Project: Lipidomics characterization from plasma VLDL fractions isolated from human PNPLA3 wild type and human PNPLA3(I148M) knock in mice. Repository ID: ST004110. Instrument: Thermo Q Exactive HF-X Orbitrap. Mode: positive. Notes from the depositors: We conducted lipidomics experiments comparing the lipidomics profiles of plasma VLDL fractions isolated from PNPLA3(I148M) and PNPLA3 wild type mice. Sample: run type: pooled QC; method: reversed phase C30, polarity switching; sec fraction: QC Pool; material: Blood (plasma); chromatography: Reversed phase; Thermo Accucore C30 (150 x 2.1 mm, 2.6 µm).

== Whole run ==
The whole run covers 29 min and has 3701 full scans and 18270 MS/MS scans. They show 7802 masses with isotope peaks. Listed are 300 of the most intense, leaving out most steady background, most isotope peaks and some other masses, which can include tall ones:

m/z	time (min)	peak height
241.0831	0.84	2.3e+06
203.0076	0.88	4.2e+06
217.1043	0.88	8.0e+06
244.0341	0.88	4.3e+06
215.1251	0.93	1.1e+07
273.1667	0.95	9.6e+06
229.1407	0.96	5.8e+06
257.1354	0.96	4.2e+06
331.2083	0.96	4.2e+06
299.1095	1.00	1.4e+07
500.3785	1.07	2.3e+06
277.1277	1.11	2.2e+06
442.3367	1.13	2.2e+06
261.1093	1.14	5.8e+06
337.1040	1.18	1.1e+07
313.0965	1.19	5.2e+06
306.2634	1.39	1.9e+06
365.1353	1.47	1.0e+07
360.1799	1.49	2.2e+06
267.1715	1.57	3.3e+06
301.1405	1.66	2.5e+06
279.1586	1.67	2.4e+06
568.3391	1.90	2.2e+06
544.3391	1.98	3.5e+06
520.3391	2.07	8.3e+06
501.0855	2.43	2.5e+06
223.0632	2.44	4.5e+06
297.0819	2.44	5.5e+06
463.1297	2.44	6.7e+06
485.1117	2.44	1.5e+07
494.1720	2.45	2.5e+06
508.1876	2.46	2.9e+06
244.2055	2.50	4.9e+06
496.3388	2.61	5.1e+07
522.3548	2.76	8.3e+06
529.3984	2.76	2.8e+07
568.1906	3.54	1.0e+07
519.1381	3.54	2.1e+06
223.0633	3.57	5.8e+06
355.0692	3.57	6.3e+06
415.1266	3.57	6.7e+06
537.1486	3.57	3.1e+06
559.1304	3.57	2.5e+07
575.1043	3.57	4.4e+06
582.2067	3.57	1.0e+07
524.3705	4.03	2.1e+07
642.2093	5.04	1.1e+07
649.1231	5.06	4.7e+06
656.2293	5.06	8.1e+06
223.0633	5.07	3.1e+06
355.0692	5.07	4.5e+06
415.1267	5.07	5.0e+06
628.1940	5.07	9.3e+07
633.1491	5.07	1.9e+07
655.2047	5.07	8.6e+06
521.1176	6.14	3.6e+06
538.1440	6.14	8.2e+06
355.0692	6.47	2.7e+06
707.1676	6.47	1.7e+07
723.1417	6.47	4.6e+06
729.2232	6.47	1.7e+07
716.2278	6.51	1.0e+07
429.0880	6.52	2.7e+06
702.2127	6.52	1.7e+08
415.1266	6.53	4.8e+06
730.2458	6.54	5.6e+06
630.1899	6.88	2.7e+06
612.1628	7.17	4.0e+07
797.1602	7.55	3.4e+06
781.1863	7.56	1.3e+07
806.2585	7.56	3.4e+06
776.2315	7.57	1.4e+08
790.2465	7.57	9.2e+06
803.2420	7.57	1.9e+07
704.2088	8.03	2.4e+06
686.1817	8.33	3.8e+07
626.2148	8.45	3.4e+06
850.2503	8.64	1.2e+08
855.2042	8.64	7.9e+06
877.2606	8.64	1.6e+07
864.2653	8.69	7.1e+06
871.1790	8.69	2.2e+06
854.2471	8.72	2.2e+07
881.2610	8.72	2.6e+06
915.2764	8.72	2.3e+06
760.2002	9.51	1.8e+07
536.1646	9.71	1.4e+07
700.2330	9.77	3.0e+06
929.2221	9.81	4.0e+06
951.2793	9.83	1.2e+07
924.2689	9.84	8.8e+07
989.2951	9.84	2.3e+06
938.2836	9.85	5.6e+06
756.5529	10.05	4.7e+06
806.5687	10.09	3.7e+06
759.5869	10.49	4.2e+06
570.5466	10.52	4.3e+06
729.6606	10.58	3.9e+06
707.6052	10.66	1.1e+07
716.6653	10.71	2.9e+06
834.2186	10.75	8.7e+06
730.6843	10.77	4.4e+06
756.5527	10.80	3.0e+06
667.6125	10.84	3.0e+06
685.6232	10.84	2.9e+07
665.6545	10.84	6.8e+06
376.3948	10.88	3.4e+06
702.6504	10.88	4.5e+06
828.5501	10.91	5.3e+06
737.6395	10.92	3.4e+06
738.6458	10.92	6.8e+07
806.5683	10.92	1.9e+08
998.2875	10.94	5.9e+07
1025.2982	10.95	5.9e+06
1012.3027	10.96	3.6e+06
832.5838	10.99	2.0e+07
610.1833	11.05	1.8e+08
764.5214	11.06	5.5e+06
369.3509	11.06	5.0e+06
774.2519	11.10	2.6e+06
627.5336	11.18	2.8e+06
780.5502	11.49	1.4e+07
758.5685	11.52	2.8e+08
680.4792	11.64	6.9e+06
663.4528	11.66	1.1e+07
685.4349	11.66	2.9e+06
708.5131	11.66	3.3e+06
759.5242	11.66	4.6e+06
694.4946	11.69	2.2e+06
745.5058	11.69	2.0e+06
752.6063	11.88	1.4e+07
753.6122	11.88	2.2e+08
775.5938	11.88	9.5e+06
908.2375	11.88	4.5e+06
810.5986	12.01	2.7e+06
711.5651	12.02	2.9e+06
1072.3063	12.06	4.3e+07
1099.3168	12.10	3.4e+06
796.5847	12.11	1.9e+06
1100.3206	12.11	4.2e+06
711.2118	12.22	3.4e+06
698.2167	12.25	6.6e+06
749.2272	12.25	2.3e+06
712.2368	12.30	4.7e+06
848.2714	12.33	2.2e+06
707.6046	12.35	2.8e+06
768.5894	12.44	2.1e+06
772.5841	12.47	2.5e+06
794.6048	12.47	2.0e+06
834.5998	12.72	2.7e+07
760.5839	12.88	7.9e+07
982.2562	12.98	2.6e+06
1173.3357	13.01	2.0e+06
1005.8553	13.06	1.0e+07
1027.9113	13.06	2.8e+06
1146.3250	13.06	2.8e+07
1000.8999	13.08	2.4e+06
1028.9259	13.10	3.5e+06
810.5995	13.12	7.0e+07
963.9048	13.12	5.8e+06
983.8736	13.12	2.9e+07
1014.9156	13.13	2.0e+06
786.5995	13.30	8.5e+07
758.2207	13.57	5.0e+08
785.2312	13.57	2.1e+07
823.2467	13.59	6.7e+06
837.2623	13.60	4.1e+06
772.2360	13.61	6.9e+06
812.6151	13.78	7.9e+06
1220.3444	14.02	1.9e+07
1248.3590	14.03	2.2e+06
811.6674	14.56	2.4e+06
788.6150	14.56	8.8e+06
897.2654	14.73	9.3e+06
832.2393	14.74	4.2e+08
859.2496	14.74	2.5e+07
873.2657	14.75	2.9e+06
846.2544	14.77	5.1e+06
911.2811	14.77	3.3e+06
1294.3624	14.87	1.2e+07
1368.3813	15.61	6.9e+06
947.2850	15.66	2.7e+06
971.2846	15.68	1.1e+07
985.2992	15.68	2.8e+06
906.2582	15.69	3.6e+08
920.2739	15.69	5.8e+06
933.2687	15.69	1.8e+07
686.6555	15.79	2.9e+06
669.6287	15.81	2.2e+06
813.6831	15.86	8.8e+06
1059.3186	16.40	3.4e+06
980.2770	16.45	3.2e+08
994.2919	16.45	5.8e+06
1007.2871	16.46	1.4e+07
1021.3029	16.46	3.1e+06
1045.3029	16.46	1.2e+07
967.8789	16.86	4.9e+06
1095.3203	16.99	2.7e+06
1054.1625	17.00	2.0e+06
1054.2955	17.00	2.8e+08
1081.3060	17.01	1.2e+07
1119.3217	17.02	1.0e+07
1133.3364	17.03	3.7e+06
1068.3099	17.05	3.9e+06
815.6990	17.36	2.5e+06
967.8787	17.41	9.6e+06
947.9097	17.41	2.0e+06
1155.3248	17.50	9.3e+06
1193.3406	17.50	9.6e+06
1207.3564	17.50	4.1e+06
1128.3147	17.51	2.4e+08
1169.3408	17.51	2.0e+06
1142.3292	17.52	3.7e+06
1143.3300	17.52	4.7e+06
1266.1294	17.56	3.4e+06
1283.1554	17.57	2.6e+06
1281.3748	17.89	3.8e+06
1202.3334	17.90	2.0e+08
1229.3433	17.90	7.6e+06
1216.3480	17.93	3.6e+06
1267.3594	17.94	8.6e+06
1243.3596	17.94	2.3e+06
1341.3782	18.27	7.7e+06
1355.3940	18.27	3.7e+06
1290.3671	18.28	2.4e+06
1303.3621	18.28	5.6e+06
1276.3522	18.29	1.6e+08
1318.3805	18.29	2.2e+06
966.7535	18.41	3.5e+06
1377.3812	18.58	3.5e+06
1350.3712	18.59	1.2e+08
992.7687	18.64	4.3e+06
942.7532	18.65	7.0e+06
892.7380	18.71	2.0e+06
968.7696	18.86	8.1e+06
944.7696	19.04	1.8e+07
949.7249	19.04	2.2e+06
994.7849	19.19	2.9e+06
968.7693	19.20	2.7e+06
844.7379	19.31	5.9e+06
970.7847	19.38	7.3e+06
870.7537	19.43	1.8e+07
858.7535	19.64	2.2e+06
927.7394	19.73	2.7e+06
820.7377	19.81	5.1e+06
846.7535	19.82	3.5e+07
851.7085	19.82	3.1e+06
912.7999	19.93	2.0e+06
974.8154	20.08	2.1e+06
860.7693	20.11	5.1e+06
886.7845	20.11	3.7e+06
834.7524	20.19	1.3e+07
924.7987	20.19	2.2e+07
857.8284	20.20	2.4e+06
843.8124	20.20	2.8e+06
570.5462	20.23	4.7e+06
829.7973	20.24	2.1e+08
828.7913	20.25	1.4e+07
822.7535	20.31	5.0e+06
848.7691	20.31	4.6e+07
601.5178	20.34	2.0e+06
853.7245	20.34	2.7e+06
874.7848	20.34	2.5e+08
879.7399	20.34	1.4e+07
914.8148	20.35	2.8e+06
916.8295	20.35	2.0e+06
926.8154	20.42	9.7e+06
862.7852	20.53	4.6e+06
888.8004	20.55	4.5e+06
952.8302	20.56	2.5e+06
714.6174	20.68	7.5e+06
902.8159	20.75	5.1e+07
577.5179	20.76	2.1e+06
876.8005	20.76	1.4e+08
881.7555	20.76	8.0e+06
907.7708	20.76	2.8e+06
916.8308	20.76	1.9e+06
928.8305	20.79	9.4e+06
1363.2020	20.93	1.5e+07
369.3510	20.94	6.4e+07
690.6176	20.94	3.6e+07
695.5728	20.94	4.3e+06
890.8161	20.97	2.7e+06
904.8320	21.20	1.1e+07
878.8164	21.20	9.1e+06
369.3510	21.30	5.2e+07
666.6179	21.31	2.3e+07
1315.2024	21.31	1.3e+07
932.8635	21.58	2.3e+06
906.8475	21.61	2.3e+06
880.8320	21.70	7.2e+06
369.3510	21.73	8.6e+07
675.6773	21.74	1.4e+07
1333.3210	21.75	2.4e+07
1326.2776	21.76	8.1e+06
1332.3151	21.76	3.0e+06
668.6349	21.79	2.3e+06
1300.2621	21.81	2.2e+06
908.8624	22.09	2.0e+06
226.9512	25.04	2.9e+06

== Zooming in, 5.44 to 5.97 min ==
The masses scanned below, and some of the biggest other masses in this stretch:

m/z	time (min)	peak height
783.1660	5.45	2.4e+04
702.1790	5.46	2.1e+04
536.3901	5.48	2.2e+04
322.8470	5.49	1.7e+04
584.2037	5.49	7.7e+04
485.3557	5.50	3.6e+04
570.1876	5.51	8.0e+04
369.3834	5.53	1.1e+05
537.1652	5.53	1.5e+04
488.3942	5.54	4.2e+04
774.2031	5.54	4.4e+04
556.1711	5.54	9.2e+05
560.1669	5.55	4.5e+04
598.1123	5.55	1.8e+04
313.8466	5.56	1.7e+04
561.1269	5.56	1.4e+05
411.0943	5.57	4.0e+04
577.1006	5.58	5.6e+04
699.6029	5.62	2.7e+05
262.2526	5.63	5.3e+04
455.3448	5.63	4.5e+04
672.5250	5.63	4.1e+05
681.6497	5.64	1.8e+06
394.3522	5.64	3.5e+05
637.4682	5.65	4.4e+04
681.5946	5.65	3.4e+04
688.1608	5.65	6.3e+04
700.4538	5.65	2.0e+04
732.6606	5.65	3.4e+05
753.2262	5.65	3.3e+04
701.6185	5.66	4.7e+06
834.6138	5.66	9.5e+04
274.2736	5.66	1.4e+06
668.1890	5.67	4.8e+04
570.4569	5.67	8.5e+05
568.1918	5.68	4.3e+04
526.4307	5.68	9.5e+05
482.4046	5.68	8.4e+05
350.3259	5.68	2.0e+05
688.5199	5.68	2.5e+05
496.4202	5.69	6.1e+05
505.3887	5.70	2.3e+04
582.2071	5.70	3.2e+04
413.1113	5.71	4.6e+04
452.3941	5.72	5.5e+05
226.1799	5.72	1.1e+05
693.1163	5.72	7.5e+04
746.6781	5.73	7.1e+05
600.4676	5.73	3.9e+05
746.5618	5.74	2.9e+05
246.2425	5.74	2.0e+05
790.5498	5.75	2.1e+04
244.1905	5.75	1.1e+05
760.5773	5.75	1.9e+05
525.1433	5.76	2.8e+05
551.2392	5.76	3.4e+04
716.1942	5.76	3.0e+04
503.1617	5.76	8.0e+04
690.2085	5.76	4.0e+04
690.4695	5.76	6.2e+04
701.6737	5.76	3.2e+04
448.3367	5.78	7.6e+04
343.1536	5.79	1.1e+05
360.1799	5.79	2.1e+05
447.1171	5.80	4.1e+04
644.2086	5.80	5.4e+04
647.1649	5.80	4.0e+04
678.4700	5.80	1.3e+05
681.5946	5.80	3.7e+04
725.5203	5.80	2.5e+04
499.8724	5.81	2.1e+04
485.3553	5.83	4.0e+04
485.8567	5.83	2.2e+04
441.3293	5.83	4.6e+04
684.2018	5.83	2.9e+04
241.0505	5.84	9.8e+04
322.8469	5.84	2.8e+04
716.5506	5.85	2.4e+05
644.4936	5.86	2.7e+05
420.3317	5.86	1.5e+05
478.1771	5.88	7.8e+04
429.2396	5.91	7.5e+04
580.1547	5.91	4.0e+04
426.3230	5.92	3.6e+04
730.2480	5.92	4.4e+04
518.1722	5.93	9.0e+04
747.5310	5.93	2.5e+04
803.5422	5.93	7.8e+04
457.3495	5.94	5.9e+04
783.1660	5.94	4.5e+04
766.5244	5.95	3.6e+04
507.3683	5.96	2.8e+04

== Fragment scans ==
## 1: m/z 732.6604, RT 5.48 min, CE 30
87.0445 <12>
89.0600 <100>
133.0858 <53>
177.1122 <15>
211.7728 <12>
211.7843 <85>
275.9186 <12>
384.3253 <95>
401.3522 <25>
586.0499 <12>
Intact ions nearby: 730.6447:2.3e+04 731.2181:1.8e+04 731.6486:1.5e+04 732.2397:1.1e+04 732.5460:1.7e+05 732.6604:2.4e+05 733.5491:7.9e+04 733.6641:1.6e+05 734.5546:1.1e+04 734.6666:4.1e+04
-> Low-mass fragments fit 133.0858 C6H13O3+, 89.0600 C4H9O2+, 87.0445 C4H7O2+. Often a marker: 133.0858 (polyethylene glycol unit), 89.0600 (polyethylene glycol unit); isomers are possible.

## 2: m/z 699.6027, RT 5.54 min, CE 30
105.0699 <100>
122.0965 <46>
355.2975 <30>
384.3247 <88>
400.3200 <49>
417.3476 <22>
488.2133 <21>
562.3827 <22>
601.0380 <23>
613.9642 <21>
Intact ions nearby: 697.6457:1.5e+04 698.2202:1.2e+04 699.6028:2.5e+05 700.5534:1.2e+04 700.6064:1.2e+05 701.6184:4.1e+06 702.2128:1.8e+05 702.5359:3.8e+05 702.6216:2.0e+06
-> Low-mass fragments fit 122.0965 C8H12N+, 105.0699 C8H9+.

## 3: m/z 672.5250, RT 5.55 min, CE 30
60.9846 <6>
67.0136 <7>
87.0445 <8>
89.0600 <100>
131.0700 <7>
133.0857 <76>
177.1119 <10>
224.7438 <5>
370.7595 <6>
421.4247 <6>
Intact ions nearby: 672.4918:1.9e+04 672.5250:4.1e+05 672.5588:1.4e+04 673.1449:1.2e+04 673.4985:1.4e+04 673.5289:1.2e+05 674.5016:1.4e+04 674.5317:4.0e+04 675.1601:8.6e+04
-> C34H74NO11+; most likely C34H70O11 as [M+NH4]+. No structure assigned. (p = 0.89). Class: Organooxygen compounds.
Peak assignments: m/z 87.0445 C4H7O2+ | m/z 89.0600 C4H9O2+ | m/z 131.0700 C6H11O3+ | m/z 133.0857 C6H13O3+ | m/z 177.1119 C8H17O4+
Structure candidates for C34H70O11 [M+NH4]+, most likely first: CCCCCCCCCCCCCCOCCOCCOCCOCCOCCOCCOCCOCCOCCOCCO, p=28% | CCCCCCCCCCCCC(C)OCCOCCOCCOCCOCCOCCOCCOCCOCCOCCO (in silico), p=5% | not listed, p=67%

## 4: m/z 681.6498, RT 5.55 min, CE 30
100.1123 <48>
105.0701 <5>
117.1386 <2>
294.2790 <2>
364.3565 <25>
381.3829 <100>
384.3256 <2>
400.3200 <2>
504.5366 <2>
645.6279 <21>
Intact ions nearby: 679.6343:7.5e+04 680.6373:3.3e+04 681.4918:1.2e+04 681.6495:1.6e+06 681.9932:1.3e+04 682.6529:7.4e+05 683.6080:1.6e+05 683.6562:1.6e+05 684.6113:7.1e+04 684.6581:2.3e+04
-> The ion is C42H85N2O4+.

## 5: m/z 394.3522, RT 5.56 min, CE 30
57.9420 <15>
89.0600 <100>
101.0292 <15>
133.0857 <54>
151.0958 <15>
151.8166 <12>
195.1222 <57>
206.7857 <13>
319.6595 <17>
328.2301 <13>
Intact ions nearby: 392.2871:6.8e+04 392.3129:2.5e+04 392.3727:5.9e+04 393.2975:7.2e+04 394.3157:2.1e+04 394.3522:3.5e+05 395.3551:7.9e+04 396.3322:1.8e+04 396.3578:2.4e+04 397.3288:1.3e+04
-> Tentative composition C21H48NO5+. This spectrum alone may not be enough to confirm it. (p = 0.81).
Peak assignments: m/z 151.0958 C6H15O4+ | m/z 195.1222 C8H19O5+
Structure candidates for C21H44O5 [M+NH4]+, most likely first: 2-[2-[2-(2-tridecoxyethoxy)ethoxy]ethoxy]ethanol, CCCCCCCCCCCCCOCCOCCOCCOCCO, p=11% | not listed, p=89%

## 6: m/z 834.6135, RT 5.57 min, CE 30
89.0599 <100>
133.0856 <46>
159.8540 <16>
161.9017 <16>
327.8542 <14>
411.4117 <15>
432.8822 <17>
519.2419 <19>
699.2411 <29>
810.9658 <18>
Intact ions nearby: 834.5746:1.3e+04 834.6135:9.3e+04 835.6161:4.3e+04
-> Low-mass fragments fit 133.0856 C6H13O3+, 89.0599 C4H9O2+. Often a marker: 133.0856 (polyethylene glycol unit), 89.0599 (polyethylene glycol unit); isomers are possible.

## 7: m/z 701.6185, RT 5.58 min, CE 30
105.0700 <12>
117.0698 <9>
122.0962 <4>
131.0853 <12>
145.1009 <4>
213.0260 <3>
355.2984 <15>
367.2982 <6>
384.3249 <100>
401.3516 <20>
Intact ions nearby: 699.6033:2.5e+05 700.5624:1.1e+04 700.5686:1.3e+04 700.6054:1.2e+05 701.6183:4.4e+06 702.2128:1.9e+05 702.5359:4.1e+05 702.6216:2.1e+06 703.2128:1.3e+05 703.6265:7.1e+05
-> Tentative composition C44H81N2O4+. (p = 0.67). Class: Fatty Acyls.
Peak assignments: m/z 105.0700 C8H9+ | m/z 117.0698 C9H9+ | m/z 122.0962 C8H12N+ | m/z 131.0853 C10H11+ | m/z 145.1009 C11H13+
Structure candidates for C44H80N2O4 [M+H]+, most likely first: CCCCCCC(O)CCCCCCCCCCC(=O)NCc1cccc(CNC(=O)CCCCCCCCCCC(O)CCCCCC)c1, p=33% | not listed, p=67%

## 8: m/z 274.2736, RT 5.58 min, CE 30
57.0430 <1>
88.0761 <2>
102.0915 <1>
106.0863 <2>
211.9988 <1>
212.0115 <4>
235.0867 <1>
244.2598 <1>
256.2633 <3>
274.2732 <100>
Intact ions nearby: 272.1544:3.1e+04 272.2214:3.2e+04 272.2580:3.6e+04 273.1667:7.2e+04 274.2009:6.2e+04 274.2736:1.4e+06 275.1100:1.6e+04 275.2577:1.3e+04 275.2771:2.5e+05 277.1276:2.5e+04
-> The ion is C16H36NO2+.

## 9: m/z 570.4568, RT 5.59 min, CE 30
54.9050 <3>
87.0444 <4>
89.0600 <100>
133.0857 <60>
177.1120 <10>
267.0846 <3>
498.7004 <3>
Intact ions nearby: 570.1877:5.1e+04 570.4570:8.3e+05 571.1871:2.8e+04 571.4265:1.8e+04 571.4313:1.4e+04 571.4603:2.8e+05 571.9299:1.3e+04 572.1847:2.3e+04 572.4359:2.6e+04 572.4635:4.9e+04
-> C29H64NO9+; most likely C29H60O9 as [M+NH4]+. No structure assigned. (p = 0.95). Class: Organooxygen compounds.
Peak assignments: m/z 87.0444 C4H7O2+ | m/z 89.0600 C4H9O2+ | m/z 133.0857 C6H13O3+ | m/z 177.1120 C8H17O4+
Structure candidates for C29H60O9 [M+NH4]+, most likely first: CCCCCCCCCCCC(C)OCCOCCOCCOCCOCCOCCOCCOCCO, p=26% | CCCCCCCCCCCCCOCCOCCOCCOCCOCCOCCOCCOCCO, p=14% | CCCCCCCCCCC(CC)OCCOCCOCCOCCOCCOCCOCCOCCO (in silico), p=4% | CCCCCCC(CCCCCC)OCCOCCOCCOCCOCCOCCOCCOCCO (in silico), p=3% | not listed, p=53%

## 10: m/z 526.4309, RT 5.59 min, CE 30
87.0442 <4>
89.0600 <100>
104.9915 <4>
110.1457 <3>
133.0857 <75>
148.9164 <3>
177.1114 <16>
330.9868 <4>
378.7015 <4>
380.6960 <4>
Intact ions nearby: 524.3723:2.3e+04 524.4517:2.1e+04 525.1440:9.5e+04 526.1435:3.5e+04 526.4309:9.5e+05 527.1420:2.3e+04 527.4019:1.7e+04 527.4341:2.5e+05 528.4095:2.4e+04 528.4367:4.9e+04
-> C27H60NO8+; most likely C27H56O8 as [M+NH4]+. No structure assigned. (p = 0.95). Class: Organooxygen compounds.
Peak assignments: m/z 87.0442 C4H7O2+
Structure candidates for C27H56O8 [M+NH4]+, most likely first: CCCCCCCCCCCCCOCCOCCOCCOCCOCCOCCOCCO, p=19% | CCCCCCCCCCCC(C)OCCOCCOCCOCCOCCOCCOCCO (in silico), p=10% | not listed, p=71%

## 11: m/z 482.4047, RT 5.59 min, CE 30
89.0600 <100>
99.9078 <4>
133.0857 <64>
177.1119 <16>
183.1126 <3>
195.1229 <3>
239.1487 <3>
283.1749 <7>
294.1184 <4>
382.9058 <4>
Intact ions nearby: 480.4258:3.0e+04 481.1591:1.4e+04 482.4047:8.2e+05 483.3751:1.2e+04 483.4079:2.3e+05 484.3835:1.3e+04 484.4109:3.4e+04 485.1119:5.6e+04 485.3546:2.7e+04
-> C25H56NO7+; most likely C25H52O7 as [M+NH4]+. No structure assigned. (p = 0.88). Class: Organooxygen compounds.
Peak assignments: m/z 283.1749 C12H27O7+
Structure candidates for C25H52O7 [M+NH4]+, most likely first: CCCCCCCCCCCCCOCCOCCOCCOCCOCCOCCO, p=27% | CCCCCCCCCCCC(C)OCCOCCOCCOCCOCCOCCO (in silico), p=8% | not listed, p=65%

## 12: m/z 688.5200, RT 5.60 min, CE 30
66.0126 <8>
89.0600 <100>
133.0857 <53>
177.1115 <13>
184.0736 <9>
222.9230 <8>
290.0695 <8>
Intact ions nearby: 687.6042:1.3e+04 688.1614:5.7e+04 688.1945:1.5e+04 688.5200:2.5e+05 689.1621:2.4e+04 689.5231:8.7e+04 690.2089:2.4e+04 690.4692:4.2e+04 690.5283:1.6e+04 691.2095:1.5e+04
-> Tentatively CCCCCCCCCCCCOCCOCCOCCOCCOCCOCCOCCOCCOCCOCCOCCO or a related isomer (C34H70O12, [M+NH4]+). (p = 0.52). Class: Organooxygen compounds.
Peak assignments: m/z 89.0600 C4H9O2+ | m/z 133.0857 C6H13O3+ | m/z 177.1115 C8H17O4+
Structure candidates for C34H70O12 [M+NH4]+, most likely first: CCCCCCCCCCCCOCCOCCOCCOCCOCCOCCOCCOCCOCCOCCOCCO, p=39% | not listed, p=61%

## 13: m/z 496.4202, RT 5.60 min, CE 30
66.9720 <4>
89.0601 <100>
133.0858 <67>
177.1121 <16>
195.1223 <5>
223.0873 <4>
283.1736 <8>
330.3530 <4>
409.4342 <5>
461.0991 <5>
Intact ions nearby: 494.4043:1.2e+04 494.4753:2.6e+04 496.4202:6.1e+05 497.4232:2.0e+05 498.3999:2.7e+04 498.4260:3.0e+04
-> C26H58NO7+; most likely C26H54O7 as [M+NH4]+. No structure assigned. (p = 0.90). Class: Organooxygen compounds.
Peak assignments: m/z 195.1223 C8H19O5+

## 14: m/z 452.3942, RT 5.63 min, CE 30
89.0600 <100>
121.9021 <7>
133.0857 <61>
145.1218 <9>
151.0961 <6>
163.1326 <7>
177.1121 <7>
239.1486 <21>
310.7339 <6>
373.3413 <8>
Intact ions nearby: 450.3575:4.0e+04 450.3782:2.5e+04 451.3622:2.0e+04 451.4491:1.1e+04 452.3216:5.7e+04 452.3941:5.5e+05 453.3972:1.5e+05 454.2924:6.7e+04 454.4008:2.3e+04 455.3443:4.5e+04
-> Tentatively CCCCCCCCCCCCCCOCCOCCOCCOCCOCCO or a related isomer (C24H50O6, [M+NH4]+). (p = 0.52). Class: Organooxygen compounds.
Peak assignments: m/z 145.1218 C8H17O2+ | m/z 151.0961 C6H15O4+ | m/z 163.1326 C8H19O3+ | m/z 239.1486 C10H23O6+
Structure candidates for C24H50O6 [M+NH4]+, most likely first: CCCCCCCCCCCCCCOCCOCCOCCOCCOCCO, p=42% | not listed, p=58%

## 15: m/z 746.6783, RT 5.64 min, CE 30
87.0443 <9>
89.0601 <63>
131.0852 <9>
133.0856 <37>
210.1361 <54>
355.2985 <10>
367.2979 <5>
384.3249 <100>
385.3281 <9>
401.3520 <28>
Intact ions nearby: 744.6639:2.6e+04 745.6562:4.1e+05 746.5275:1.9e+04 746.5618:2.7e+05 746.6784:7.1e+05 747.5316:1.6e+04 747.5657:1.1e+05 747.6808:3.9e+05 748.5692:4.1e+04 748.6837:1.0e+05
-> Low-mass fragments fit 133.0856 C6H13O3+, 131.0852 C10H11+, 89.0601 C4H9O2+, 87.0443 C4H7O2+. Often a marker: 133.0856 (polyethylene glycol unit), 89.0601 (polyethylene glycol unit); isomers are possible.

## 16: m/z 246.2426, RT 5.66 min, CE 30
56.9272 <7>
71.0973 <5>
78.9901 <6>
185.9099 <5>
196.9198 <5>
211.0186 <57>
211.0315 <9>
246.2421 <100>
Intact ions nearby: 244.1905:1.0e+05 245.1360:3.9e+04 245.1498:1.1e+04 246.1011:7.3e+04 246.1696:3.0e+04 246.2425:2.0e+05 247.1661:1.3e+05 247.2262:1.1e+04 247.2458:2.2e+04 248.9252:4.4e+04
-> Tentative composition C14H32NO2+.

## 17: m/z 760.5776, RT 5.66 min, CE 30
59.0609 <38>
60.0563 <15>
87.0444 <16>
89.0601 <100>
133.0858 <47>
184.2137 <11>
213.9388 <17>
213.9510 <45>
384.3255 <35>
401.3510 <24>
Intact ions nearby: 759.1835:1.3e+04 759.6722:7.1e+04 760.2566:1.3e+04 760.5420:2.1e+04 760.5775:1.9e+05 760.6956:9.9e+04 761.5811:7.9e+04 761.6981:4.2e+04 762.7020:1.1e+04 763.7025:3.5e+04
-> Low-mass fragments fit 133.0858 C6H13O3+, 89.0601 C4H9O2+, 87.0444 C4H7O2+, 59.0609 C2H7N2+. Often a marker: 133.0858 (polyethylene glycol unit), 89.0601 (polyethylene glycol unit); isomers are possible.

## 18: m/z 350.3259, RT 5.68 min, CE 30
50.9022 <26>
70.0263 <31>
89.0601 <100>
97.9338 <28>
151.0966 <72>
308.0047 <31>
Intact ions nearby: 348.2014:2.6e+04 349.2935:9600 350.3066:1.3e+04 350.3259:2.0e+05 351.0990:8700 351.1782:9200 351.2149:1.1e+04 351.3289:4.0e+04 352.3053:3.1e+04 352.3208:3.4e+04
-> Tentatively 2-[2-(2-tridecoxyethoxy)ethoxy]ethanol, CCCCCCCCCCCCCOCCOCCOCCO or a related isomer (C19H40O4, [M+NH4]+). (p = 0.60).
Peak assignments: m/z 151.0966 C6H15O4+

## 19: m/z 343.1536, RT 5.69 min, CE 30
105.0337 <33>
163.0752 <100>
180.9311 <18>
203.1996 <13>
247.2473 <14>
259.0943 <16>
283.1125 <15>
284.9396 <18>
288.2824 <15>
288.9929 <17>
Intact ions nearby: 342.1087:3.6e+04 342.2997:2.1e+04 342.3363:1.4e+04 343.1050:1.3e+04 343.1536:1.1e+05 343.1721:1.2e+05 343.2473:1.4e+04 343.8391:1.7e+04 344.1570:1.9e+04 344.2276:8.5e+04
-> [M+H]+ of C20H22O5, probably Di(propylene glycol) dibenzoate, CC(COCC(C)OC(=O)c1ccccc1)OC(=O)c1ccccc1. (p = 0.71) The spectrum may be mixed.
Peak assignments: m/z 105.0337 C7H5O+ benzoyl | m/z 163.0752 C10H11O2+
Structure candidates for C20H22O5 [M+H]+, most likely first: Di(propylene glycol) dibenzoate, CC(COCC(C)OC(=O)c1ccccc1)OC(=O)c1ccccc1, p=71% | 3-(3-benzoyloxypropoxy)propyl benzoate, O=C(OCCCOCCCOC(=O)c1ccccc1)c1ccccc1, p=4% | 2-(2-benzoyloxypropoxy)propyl benzoate, CC(COC(=O)c1ccccc1)OCC(C)OC(=O)c1ccccc1, p=3% | not listed, p=22%

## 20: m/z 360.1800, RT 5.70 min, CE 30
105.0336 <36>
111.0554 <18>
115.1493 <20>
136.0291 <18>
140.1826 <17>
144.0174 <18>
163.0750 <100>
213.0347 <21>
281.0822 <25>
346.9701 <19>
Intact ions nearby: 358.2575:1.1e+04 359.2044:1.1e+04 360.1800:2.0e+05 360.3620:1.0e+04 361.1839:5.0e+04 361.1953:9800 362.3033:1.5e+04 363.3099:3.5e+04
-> Tentative composition C20H26NO5+.

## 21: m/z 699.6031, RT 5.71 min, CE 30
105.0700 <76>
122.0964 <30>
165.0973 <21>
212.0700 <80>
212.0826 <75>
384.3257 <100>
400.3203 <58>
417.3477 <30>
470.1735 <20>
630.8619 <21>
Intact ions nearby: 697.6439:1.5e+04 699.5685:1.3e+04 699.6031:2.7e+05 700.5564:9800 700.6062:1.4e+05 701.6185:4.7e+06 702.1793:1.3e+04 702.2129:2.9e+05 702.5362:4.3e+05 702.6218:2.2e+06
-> Low-mass fragments fit 122.0964 C8H12N+, 105.0700 C8H9+.

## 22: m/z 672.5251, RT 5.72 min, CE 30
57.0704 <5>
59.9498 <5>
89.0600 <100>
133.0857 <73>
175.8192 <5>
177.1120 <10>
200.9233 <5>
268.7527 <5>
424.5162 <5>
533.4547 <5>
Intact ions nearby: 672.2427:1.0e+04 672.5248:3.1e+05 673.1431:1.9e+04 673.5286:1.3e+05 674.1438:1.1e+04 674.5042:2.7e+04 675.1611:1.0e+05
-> C34H74NO11+; most likely C34H70O11 as [M+NH4]+. No structure assigned. (p = 0.88). Class: Organooxygen compounds.
Peak assignments: m/z 57.0704 C4H9+ | m/z 89.0600 C4H9O2+ | m/z 133.0857 C6H13O3+ | m/z 177.1120 C8H17O4+
Structure candidates for C34H70O11 [M+NH4]+, most likely first: CCCCCCCCCCCCCCOCCOCCOCCOCCOCCOCCOCCOCCOCCOCCO, p=28% | CCCCCCCCCCCCC(C)OCCOCCOCCOCCOCCOCCOCCOCCOCCOCCO (in silico), p=5% | not listed, p=67%

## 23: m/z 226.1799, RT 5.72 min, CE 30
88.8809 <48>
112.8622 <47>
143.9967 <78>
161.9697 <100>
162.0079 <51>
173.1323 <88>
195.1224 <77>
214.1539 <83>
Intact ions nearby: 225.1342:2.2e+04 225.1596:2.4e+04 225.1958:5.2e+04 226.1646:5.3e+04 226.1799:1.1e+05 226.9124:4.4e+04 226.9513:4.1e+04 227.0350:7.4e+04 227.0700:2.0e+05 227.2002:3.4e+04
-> The ion is C13H24NO2+. This ion alone may not settle the call. Some main peaks are unassigned, so the spectrum may be mixed. The spectrum may be mixed.

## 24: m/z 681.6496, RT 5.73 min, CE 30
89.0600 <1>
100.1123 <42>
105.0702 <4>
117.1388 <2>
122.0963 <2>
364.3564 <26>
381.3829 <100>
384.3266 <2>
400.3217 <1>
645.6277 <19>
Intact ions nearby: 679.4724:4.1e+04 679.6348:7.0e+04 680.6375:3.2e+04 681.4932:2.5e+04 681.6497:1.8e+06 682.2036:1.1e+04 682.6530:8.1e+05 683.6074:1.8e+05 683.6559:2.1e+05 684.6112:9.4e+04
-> The ion is C42H85N2O4+.

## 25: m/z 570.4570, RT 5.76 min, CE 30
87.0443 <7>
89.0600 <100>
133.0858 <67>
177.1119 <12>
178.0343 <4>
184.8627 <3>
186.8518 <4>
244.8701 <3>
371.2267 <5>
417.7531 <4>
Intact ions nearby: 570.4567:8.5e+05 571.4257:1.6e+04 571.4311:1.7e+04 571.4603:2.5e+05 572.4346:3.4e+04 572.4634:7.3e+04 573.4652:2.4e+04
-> C29H64NO9+; most likely C29H60O9 as [M+NH4]+. No structure assigned. (p = 0.94). Class: Organooxygen compounds.
Peak assignments: m/z 87.0443 C4H7O2+ | m/z 89.0600 C4H9O2+ | m/z 133.0858 C6H13O3+ | m/z 177.1119 C8H17O4+
Structure candidates for C29H60O9 [M+NH4]+, most likely first: CCCCCCCCCCCC(C)OCCOCCOCCOCCOCCOCCOCCOCCO, p=26% | CCCCCCCCCCCCCOCCOCCOCCOCCOCCOCCOCCOCCO, p=14% | CCCCCCCCCCC(CC)OCCOCCOCCOCCOCCOCCOCCOCCO (in silico), p=4% | CCCCCCC(CCCCCC)OCCOCCOCCOCCOCCOCCOCCOCCO (in silico), p=3% | not listed, p=53%

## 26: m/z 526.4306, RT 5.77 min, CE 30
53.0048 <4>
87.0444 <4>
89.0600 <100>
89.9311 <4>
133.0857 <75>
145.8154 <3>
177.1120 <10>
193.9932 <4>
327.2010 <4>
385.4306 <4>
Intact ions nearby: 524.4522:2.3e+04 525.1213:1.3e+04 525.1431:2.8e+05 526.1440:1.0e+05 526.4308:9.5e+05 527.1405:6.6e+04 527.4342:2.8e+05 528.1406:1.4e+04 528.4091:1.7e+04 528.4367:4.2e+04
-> C27H60NO8+; most likely C27H56O8 as [M+NH4]+. No structure assigned. (p = 0.96).
Peak assignments: m/z 87.0444 C4H7O2+
Structure candidates for C27H56O8 [M+NH4]+, most likely first: CCCCCCCCCCCCCOCCOCCOCCOCCOCCOCCOCCO, p=19% | CCCCCCCCCCCC(C)OCCOCCOCCOCCOCCOCCOCCO (in silico), p=10% | not listed, p=71%

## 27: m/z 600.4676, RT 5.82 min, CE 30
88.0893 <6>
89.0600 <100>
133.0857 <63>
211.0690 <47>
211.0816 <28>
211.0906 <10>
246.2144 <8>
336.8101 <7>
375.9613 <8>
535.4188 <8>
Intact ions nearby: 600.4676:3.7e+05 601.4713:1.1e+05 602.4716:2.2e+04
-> The ion is C30H66NO10+. (p = 0.99). Class: Organooxygen compounds.
Peak assignments: m/z 89.0600 C4H9O2+ | m/z 133.0857 C6H13O3+ | m/z 211.0816 C7H15O7+

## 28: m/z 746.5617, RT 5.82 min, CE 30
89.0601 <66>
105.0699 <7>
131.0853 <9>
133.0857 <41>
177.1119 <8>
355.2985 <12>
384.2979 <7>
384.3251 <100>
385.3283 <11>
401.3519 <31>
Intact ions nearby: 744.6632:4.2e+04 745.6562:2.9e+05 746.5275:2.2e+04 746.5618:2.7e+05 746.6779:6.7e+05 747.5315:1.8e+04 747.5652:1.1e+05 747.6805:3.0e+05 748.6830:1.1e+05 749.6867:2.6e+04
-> Tentative composition C37H80NO13+. This spectrum alone may not be enough to confirm it. The spectrum may be mixed.

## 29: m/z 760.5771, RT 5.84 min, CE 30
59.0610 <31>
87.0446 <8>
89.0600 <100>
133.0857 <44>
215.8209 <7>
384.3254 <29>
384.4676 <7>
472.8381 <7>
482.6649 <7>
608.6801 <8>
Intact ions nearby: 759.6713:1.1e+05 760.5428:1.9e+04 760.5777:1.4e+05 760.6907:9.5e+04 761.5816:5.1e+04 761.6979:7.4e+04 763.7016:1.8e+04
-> Tentative composition C38H82NO13+. (p = 0.64).
Peak assignments: m/z 87.0446 C4H7O2+ | m/z 89.0600 C4H9O2+ | m/z 133.0857 C6H13O3+ | m/z 384.3254 C26H42NO+

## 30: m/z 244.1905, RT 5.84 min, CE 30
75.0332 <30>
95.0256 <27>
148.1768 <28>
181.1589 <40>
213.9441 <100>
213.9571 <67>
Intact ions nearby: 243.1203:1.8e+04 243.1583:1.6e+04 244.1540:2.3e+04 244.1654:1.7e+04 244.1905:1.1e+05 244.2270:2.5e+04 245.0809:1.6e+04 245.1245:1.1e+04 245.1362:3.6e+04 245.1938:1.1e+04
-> The ion is C13H26NO3+. This scan alone may not settle the call. Some main peaks are unassigned, so the spectrum may be mixed.

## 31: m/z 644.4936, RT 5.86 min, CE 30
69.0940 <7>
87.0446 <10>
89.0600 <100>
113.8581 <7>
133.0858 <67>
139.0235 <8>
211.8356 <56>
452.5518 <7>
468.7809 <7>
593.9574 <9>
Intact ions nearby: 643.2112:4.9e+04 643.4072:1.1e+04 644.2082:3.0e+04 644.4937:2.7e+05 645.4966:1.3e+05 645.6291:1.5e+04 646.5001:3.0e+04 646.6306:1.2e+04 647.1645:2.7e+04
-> Tentatively CCCCCCCCCCCCOCCOCCOCCOCCOCCOCCOCCOCCOCCOCCO or a related isomer (C32H66O11, [M+NH4]+). (p = 0.58). Class: Organooxygen compounds.
Peak assignments: m/z 87.0446 C4H7O2+ | m/z 89.0600 C4H9O2+ | m/z 133.0858 C6H13O3+ | m/z 139.0235 C3H7O6+

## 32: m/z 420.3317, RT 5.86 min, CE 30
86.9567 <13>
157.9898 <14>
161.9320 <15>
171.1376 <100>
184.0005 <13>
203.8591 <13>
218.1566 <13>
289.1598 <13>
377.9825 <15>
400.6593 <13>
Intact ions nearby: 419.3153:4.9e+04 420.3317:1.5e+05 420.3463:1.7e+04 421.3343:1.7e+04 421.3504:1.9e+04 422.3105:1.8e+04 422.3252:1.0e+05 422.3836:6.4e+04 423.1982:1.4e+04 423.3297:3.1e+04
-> Tentatively Triethylene glycol bis(2-ethylhexanoate), CCCCC(CC)C(=O)OCCOCCOCCOC(=O)C(CC)CCCC or a related isomer (C22H42O6, [M+NH4]+). Some main peaks are unassigned, so the spectrum may be mixed.

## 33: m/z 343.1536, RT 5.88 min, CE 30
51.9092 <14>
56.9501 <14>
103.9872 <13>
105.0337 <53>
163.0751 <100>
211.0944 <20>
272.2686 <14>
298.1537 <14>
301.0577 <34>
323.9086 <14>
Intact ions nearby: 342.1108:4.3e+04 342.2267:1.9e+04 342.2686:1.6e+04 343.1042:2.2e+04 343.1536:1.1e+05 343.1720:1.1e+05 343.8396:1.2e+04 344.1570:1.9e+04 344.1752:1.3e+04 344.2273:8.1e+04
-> [M+H]+ of C20H22O5; best candidate, uncertain: Di(propylene glycol) dibenzoate, CC(COCC(C)OC(=O)c1ccccc1)OC(=O)c1ccccc1. (p = 0.51) The spectrum may be mixed.
Peak assignments: m/z 105.0337 C7H5O+ | m/z 163.0751 C10H11O2+
Structure candidates for C20H22O5 [M+H]+, most likely first: Di(propylene glycol) dibenzoate, CC(COCC(C)OC(=O)c1ccccc1)OC(=O)c1ccccc1, p=51% | 2-(2-benzoyloxypropoxy)propyl benzoate, CC(COC(=O)c1ccccc1)OCC(C)OC(=O)c1ccccc1, p=21% | 3-(3-benzoyloxypropoxy)propyl benzoate, O=C(OCCCOCCCOC(=O)c1ccccc1)c1ccccc1, p=8% | 3-(2-benzoyloxypropoxy)propyl benzoate, CC(COCCCOC(=O)c1ccccc1)OC(=O)c1ccccc1, p=4% | not listed, p=16%

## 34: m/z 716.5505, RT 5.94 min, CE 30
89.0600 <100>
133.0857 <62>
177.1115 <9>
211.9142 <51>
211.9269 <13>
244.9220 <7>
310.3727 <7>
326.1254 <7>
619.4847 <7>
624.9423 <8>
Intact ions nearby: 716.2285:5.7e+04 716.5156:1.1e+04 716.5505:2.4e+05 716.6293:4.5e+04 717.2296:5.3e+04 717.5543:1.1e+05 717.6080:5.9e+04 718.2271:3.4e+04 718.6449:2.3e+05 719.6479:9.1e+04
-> Tentative composition C36H78NO12+. This scan alone may not settle the call. (p = 0.73).
Peak assignments: m/z 89.0600 C4H9O2+ | m/z 133.0857 C6H13O3+ | m/z 177.1115 C8H17O4+

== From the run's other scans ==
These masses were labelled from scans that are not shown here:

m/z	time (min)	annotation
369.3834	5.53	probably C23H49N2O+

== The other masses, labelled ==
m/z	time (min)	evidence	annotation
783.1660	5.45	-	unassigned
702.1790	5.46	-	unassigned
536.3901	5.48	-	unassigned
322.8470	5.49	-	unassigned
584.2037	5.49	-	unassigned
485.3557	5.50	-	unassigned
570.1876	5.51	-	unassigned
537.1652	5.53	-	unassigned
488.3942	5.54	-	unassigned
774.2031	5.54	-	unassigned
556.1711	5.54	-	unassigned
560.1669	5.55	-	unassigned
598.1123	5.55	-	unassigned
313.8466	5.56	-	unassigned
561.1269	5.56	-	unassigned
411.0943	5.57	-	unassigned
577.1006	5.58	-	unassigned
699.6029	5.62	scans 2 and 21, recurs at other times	unassigned (perhaps background, or a peak's tail)
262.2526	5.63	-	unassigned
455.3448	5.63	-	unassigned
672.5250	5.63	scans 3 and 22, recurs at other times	probably C34H70O11 [M+NH4]+ (perhaps background, or a peak's tail)
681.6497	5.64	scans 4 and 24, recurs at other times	probably C42H85N2O4+ (perhaps background, or a peak's tail)
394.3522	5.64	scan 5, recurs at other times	tentatively C21H48NO5+ (perhaps background, or a peak's tail)
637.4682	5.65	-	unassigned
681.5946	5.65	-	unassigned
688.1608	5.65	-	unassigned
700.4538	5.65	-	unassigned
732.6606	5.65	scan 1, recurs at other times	unassigned (perhaps background, or a peak's tail)
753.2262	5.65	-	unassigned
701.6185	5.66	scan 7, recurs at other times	tentatively C44H81N2O4+ (perhaps background, or a peak's tail)
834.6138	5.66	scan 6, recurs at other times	unassigned (perhaps background, or a peak's tail)
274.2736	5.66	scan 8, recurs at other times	probably C16H36NO2+ (perhaps background, or a peak's tail)
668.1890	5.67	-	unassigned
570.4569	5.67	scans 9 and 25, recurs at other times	probably C29H60O9 [M+NH4]+ (perhaps background, or a peak's tail)
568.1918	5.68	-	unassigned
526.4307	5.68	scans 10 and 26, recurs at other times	probably C27H56O8 [M+NH4]+ (perhaps background, or a peak's tail)
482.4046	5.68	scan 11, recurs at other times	probably C25H52O7 [M+NH4]+ (perhaps background, or a peak's tail)
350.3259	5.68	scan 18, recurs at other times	tentatively 2-[2-(2-tridecoxyethoxy)ethoxy]ethanol or an isomer, C19H40O4 [M+NH4]+, usually a lab contaminant (perhaps background, or a peak's tail)
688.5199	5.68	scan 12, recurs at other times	tentatively CCCCCCCCCCCCOCCOCCOCCOCCOCCOCCOCCOCCOCCOCCOCCO or an isomer, C34H70O12 [M+NH4]+, usually a lab contaminant (perhaps background, or a peak's tail)
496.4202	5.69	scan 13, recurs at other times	probably C26H54O7 [M+NH4]+ (perhaps background, or a peak's tail)
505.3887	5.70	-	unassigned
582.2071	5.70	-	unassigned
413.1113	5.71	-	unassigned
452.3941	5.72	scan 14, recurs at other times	tentatively CCCCCCCCCCCCCCOCCOCCOCCOCCOCCO or an isomer, C24H50O6 [M+NH4]+, usually a lab contaminant (perhaps background, or a peak's tail)
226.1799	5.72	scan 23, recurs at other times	probably C13H24NO2+ (the spectrum may be mixed) (perhaps background, or a peak's tail)
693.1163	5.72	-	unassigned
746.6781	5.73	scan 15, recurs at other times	unassigned (perhaps background, or a peak's tail)
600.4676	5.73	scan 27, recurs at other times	C30H66NO10+ (perhaps background, or a peak's tail)
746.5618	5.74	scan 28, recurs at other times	tentatively C37H80NO13+ (the spectrum may be mixed) (perhaps background, or a peak's tail)
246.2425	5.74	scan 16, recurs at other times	tentatively C14H32NO2+ (perhaps background, or a peak's tail)
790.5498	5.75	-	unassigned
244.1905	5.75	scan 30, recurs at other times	probably C13H26NO3+ (the spectrum may be mixed) (perhaps background, or a peak's tail)
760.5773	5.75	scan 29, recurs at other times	tentatively C38H82NO13+ (perhaps background, or a peak's tail)
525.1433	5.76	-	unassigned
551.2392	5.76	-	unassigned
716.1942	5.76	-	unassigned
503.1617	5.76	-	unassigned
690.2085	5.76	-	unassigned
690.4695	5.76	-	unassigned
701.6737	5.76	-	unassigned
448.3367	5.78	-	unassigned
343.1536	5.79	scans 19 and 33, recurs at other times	likely Di(propylene glycol) dibenzoate, C20H22O5 [M+H]+ (the spectrum may be mixed), usually a lab contaminant (perhaps background, or a peak's tail)
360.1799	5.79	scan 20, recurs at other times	tentatively C20H26NO5+ (perhaps background, or a peak's tail)
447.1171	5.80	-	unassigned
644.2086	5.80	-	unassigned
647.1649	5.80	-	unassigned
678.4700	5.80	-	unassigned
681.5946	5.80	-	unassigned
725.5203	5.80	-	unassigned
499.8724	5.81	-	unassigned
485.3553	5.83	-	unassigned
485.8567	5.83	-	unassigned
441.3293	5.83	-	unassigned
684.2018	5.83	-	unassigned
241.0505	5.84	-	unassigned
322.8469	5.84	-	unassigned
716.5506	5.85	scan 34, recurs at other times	tentatively C36H78NO12+ (perhaps background, or a peak's tail)
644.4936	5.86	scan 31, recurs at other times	tentatively CCCCCCCCCCCCOCCOCCOCCOCCOCCOCCOCCOCCOCCOCCO or an isomer, C32H66O11 [M+NH4]+, usually a lab contaminant (perhaps background, or a peak's tail)
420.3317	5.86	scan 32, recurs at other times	tentatively Triethylene glycol bis(2-ethylhexanoate) or an isomer, C22H42O6 [M+NH4]+ (the spectrum may be mixed), usually a lab contaminant (perhaps background, or a peak's tail)
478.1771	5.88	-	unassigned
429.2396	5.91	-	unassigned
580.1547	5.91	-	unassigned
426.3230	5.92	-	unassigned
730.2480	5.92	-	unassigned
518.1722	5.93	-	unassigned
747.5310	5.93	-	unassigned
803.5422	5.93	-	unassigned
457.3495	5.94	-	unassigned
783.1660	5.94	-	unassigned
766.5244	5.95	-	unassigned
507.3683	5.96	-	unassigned